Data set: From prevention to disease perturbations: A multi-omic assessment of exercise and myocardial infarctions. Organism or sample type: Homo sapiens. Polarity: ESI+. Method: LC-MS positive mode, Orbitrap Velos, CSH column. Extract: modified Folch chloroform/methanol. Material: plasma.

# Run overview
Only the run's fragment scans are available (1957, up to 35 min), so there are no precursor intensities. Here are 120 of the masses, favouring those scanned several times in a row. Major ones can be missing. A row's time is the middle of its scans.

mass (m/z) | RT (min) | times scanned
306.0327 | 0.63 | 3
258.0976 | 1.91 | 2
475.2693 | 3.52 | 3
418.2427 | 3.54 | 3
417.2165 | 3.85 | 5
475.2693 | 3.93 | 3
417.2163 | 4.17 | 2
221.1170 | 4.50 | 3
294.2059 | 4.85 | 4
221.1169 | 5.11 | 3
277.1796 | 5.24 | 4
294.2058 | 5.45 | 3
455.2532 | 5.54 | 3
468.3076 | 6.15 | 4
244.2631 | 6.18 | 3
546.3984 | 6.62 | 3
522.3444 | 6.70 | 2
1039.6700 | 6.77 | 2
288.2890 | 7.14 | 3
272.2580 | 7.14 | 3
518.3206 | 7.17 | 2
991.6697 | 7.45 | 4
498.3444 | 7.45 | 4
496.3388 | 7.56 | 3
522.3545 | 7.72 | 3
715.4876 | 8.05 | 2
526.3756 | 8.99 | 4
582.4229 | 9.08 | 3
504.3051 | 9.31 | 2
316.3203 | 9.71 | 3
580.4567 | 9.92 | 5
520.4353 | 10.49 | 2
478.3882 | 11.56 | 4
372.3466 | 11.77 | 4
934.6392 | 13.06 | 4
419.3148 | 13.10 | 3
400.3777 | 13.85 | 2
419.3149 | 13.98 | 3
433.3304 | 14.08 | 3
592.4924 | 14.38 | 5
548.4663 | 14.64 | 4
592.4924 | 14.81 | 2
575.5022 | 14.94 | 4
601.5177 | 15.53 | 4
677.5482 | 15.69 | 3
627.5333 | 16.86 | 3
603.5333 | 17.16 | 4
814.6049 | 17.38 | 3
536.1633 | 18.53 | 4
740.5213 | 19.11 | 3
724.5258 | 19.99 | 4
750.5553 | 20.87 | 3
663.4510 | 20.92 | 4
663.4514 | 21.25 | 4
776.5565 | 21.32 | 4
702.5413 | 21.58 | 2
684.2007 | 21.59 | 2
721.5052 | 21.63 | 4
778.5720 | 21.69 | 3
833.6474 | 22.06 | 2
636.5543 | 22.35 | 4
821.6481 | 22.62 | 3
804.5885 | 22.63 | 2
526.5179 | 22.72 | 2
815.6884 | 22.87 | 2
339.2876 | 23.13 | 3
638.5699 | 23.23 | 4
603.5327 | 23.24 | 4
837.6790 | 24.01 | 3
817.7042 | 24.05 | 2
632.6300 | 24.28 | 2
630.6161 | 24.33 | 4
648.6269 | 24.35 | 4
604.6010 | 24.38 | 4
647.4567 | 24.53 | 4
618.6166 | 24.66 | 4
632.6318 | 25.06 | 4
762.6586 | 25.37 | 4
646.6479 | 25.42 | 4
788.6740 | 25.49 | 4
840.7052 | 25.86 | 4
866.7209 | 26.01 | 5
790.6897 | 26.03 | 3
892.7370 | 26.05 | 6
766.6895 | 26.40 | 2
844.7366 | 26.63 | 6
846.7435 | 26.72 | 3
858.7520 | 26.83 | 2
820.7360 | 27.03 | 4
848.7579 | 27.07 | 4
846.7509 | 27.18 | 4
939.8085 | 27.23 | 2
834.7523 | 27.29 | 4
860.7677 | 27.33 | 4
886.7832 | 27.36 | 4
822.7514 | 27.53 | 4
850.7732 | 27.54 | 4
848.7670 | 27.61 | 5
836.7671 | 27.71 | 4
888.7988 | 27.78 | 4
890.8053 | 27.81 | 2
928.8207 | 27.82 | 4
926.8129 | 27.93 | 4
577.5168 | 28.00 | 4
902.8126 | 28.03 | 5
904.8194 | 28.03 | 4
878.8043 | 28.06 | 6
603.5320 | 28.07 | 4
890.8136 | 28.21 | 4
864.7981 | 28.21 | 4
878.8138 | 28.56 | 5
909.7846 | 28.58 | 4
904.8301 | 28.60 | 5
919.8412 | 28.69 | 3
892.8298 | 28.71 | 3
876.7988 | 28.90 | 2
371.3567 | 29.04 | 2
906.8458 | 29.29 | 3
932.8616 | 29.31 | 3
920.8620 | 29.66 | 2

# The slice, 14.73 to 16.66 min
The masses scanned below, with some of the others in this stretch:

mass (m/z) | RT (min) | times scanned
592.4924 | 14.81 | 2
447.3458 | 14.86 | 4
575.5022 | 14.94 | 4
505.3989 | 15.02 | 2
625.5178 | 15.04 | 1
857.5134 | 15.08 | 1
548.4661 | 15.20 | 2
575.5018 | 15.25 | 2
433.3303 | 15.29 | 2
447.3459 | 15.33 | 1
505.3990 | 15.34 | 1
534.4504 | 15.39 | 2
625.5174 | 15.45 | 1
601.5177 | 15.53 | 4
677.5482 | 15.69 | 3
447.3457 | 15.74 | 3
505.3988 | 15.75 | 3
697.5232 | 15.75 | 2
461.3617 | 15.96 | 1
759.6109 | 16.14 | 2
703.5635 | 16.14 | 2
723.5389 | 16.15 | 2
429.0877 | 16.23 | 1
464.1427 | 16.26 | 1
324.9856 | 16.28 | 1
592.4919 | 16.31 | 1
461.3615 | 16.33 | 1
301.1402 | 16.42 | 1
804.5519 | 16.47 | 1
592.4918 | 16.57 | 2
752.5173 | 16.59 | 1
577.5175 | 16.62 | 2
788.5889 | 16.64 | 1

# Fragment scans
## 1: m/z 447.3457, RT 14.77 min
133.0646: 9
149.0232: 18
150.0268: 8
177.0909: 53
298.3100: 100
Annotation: Ion formula probably C28H47O4+. This scan alone may not settle the call.

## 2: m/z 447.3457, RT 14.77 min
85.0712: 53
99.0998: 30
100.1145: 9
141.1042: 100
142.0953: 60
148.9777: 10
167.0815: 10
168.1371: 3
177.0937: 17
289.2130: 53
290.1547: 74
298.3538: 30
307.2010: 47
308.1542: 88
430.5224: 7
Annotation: Ion formula probably C28H47O4+. This scan alone may not settle the call. Much of the strong signal is not assigned to this ion.

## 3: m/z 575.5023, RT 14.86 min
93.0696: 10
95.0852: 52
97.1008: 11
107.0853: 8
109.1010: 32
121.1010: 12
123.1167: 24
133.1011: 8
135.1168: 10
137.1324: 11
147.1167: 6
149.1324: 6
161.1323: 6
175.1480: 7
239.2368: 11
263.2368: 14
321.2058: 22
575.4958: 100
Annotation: Tentative formulas, best first: C37H67O4+ 0.88. If C37H67O4+: assigned product ions: 321.2058 C19H29O4+, 263.2368 C18H31O+, 239.2368 C16H31O+, 175.1480 C13H19+, 161.1323 C12H17+, 149.1324 C11H17+, 147.1167 C11H15+, 137.1324 C10H17+, 135.1168 C10H15+, 133.1011 C10H13+, 123.1167 C9H15+, 121.1010 C9H13+, 109.1010 C8H13+, 107.0853 C8H11+, 97.1008 C7H13+, 95.0852 C7H11+, 93.0696 C7H9+. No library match.

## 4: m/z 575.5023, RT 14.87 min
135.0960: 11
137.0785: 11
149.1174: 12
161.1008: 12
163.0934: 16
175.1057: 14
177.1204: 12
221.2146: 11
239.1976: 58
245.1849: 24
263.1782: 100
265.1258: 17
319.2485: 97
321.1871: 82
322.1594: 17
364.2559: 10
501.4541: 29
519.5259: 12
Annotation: Composition C37H67O4+; not identified further. This scan alone may not settle the call.

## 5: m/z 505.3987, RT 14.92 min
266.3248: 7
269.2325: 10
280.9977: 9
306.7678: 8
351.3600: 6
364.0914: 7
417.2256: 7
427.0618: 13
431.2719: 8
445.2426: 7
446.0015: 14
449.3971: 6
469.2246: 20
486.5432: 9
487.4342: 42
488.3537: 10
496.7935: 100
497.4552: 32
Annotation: Ion formula probably C30H53N2O4+. This scan alone may not settle the call. Much of the strong signal is not assigned to this ion.

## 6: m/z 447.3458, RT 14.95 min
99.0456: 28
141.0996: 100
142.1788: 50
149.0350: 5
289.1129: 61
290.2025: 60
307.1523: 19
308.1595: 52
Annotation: Ion formula probably C28H47O4+. This scan alone may not settle the call. Much of the strong signal is not assigned to this ion.

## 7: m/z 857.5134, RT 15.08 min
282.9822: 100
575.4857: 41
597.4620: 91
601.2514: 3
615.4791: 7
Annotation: Likely the lipid PI 34:2 (C43H79O13P, [M+Na]+). This scan alone may not settle the call.
Peak assignments:
282.9822 C5H9NaO10P+
575.4857 C33H67O7+

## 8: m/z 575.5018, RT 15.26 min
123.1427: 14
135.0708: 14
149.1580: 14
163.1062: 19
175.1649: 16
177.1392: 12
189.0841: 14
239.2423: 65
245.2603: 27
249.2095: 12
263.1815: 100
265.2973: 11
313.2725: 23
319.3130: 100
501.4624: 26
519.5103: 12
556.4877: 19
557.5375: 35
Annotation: Composition C37H67O4+; not identified further. This scan alone may not settle the call.

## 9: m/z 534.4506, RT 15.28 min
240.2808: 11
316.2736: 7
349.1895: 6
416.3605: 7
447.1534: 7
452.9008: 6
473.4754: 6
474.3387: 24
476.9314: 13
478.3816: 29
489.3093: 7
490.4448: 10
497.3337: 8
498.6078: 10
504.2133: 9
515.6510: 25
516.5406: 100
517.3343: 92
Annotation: Ion formula probably C33H60NO4+. This scan alone may not settle the call. Much of the strong signal is not assigned to this ion.

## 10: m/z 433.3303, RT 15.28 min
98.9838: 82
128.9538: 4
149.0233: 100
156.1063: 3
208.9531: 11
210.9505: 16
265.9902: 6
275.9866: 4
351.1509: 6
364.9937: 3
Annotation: Ion formula probably C27H45O4+. Much of the strong signal is not assigned to this ion.

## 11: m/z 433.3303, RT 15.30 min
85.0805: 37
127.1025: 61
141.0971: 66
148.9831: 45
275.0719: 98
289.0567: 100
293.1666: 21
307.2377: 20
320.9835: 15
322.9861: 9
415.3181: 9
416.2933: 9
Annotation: Ion formula probably C27H45O4+. This scan alone may not settle the call. Much of the strong signal is not assigned to this ion.

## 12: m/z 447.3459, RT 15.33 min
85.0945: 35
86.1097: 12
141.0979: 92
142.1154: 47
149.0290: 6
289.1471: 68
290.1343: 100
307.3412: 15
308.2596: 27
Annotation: Ion formula probably C28H47O4+. This scan alone may not settle the call. Much of the strong signal is not assigned to this ion.

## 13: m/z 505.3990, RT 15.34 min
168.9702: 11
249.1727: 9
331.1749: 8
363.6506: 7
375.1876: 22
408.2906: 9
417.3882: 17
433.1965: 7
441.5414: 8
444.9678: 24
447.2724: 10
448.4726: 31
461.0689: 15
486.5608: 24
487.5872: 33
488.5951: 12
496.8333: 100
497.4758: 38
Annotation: Likely siloxane background ion. This scan alone may not settle the call.

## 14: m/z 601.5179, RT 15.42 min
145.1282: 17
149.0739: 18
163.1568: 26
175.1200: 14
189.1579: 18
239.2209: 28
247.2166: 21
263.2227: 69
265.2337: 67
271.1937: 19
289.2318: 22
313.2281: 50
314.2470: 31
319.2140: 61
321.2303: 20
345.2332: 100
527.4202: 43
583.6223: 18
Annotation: Composition C39H69O4+; not identified further. This scan alone may not settle the call. Much of the strong signal is not assigned to this ion.

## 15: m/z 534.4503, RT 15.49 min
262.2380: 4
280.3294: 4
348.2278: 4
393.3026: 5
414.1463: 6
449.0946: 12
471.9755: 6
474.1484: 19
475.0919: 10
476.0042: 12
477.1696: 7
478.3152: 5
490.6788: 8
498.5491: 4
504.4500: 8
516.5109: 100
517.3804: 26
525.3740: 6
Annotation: Ion formula probably C33H60NO4+. This scan alone may not settle the call. Much of the strong signal is not assigned to this ion.

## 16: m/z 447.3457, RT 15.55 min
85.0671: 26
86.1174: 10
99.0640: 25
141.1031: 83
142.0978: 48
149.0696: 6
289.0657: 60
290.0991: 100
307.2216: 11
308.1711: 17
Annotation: Ion formula probably C28H47O4+. This scan alone may not settle the call. Much of the strong signal is not assigned to this ion.

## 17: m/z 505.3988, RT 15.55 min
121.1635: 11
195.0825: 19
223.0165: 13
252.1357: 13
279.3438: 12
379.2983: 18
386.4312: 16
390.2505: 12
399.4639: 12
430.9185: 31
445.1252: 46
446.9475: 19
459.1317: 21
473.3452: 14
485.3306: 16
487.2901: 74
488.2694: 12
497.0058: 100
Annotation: Likely siloxane background ion. This scan alone may not settle the call.

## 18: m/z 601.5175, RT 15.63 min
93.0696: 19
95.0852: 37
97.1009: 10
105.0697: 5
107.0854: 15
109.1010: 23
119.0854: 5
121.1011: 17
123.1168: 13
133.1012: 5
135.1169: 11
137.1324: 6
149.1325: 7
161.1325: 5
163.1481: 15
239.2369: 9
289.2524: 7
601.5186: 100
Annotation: C39H69O4+; most likely C39H70O5 as [M+H-H2O]+. No structure assigned. Class: Glycerolipids.
Peak assignments:
93.0696 C7H9+
95.0852 C7H11+
97.1009 C7H13+
105.0697 C8H9+
107.0854 C8H11+
109.1010 C8H13+
119.0854 C9H11+
121.1011 C9H13+
123.1168 C9H15+
133.1012 C10H13+
135.1169 C10H15+
137.1324 C10H17+
149.1325 C11H17+
161.1325 C12H17+
163.1481 C12H19+
239.2369 C16H31O+
289.2524 C20H33O+
601.5186 C39H69O4+ precursor

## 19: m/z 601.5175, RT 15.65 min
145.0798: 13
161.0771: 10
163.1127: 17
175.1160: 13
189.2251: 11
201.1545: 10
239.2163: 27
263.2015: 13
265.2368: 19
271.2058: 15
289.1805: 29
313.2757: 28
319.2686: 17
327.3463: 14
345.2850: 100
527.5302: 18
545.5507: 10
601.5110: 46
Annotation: Composition C39H69O4+; not identified further. This scan alone may not settle the call. Much of the strong signal is not assigned to this ion.

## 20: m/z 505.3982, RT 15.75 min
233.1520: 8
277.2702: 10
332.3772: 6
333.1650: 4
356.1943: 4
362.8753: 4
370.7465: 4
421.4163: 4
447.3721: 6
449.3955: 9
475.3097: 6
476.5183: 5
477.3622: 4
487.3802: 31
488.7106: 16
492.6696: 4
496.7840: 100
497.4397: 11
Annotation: Likely siloxane background ion. This scan alone may not settle the call.

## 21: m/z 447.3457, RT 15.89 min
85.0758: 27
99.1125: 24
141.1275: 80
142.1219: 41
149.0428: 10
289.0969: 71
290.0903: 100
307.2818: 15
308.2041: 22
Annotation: Ion formula probably C28H47O4+. This scan alone may not settle the call. Much of the strong signal is not assigned to this ion.

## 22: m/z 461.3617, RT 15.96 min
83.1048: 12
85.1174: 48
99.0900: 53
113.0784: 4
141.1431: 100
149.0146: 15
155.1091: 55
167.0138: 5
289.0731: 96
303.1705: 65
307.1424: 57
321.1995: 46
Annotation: Composition C29H49O4+; not identified further. This scan alone may not settle the call. Much of the strong signal is not assigned to this ion.

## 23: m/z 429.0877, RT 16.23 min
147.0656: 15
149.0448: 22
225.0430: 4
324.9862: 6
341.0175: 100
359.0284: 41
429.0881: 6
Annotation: Likely siloxane background ion.

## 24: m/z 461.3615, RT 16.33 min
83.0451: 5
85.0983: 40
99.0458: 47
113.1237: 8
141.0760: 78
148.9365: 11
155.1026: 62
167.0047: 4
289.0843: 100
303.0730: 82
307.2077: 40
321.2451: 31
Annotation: Composition C29H49O4+; not identified further. This scan alone may not settle the call. Much of the strong signal is not assigned to this ion.

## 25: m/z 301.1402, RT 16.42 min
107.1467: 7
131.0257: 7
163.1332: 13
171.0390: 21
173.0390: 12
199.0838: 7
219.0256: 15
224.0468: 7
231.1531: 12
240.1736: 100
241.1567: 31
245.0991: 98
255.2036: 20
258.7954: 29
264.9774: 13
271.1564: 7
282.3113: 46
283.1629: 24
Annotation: By mass alone: 163.1332 C8H19O3+. No confident formula. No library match.

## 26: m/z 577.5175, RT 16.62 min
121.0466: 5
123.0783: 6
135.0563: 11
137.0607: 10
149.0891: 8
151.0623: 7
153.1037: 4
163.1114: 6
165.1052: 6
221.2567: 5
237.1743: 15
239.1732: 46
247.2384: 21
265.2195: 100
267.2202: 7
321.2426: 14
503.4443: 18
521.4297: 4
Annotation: Ion formula probably C37H69O4+. This scan alone may not settle the call. Much of the strong signal is not assigned to this ion.

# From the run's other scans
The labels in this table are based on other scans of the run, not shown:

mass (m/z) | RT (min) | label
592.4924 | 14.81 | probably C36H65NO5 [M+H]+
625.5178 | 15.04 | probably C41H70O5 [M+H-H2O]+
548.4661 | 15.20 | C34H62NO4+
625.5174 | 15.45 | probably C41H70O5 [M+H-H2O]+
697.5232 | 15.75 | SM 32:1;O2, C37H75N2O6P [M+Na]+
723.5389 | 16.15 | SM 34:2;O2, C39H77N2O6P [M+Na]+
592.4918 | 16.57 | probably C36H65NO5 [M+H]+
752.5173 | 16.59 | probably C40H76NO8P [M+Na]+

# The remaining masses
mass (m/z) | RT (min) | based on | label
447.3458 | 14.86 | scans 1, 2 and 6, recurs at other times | tentatively C28H47O4+ (perhaps background, or a peak's tail)
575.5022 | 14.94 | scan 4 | probably C37H67O4+
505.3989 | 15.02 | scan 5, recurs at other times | tentatively C30H53N2O4+ (the spectrum may be mixed) (perhaps background, or a peak's tail)
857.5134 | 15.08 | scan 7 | likely PI 34:2, C43H79O13P [M+Na]+
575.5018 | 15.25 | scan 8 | probably C37H67O4+
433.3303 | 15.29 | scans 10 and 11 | tentatively C27H45O4+ (the spectrum may be mixed)
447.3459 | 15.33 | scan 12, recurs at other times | tentatively C28H47O4+ (the spectrum may be mixed) (perhaps background, or a peak's tail)
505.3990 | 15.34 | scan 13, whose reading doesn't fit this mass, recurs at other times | no label (perhaps background, or a peak's tail)
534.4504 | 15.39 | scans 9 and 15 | tentatively C33H60NO4+ (the spectrum may be mixed)
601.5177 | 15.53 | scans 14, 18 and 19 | probably C39H70O5 [M+H-H2O]+
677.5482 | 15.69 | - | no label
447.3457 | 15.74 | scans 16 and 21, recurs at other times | tentatively C28H47O4+ (the spectrum may be mixed) (perhaps background, or a peak's tail)
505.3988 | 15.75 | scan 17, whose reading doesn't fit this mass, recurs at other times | no label (perhaps background, or a peak's tail)
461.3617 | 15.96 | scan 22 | probably C29H49O4+ (the spectrum may be mixed)
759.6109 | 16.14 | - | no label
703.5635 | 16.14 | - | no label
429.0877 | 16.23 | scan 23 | probably a siloxane background ion
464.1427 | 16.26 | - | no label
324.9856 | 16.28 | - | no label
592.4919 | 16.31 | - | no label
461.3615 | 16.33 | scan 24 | probably C29H49O4+ (the spectrum may be mixed)
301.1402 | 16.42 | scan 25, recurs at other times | no label (perhaps background, or a peak's tail)
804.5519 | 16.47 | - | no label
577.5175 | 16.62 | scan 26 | tentatively C37H69O4+ (the spectrum may be mixed)
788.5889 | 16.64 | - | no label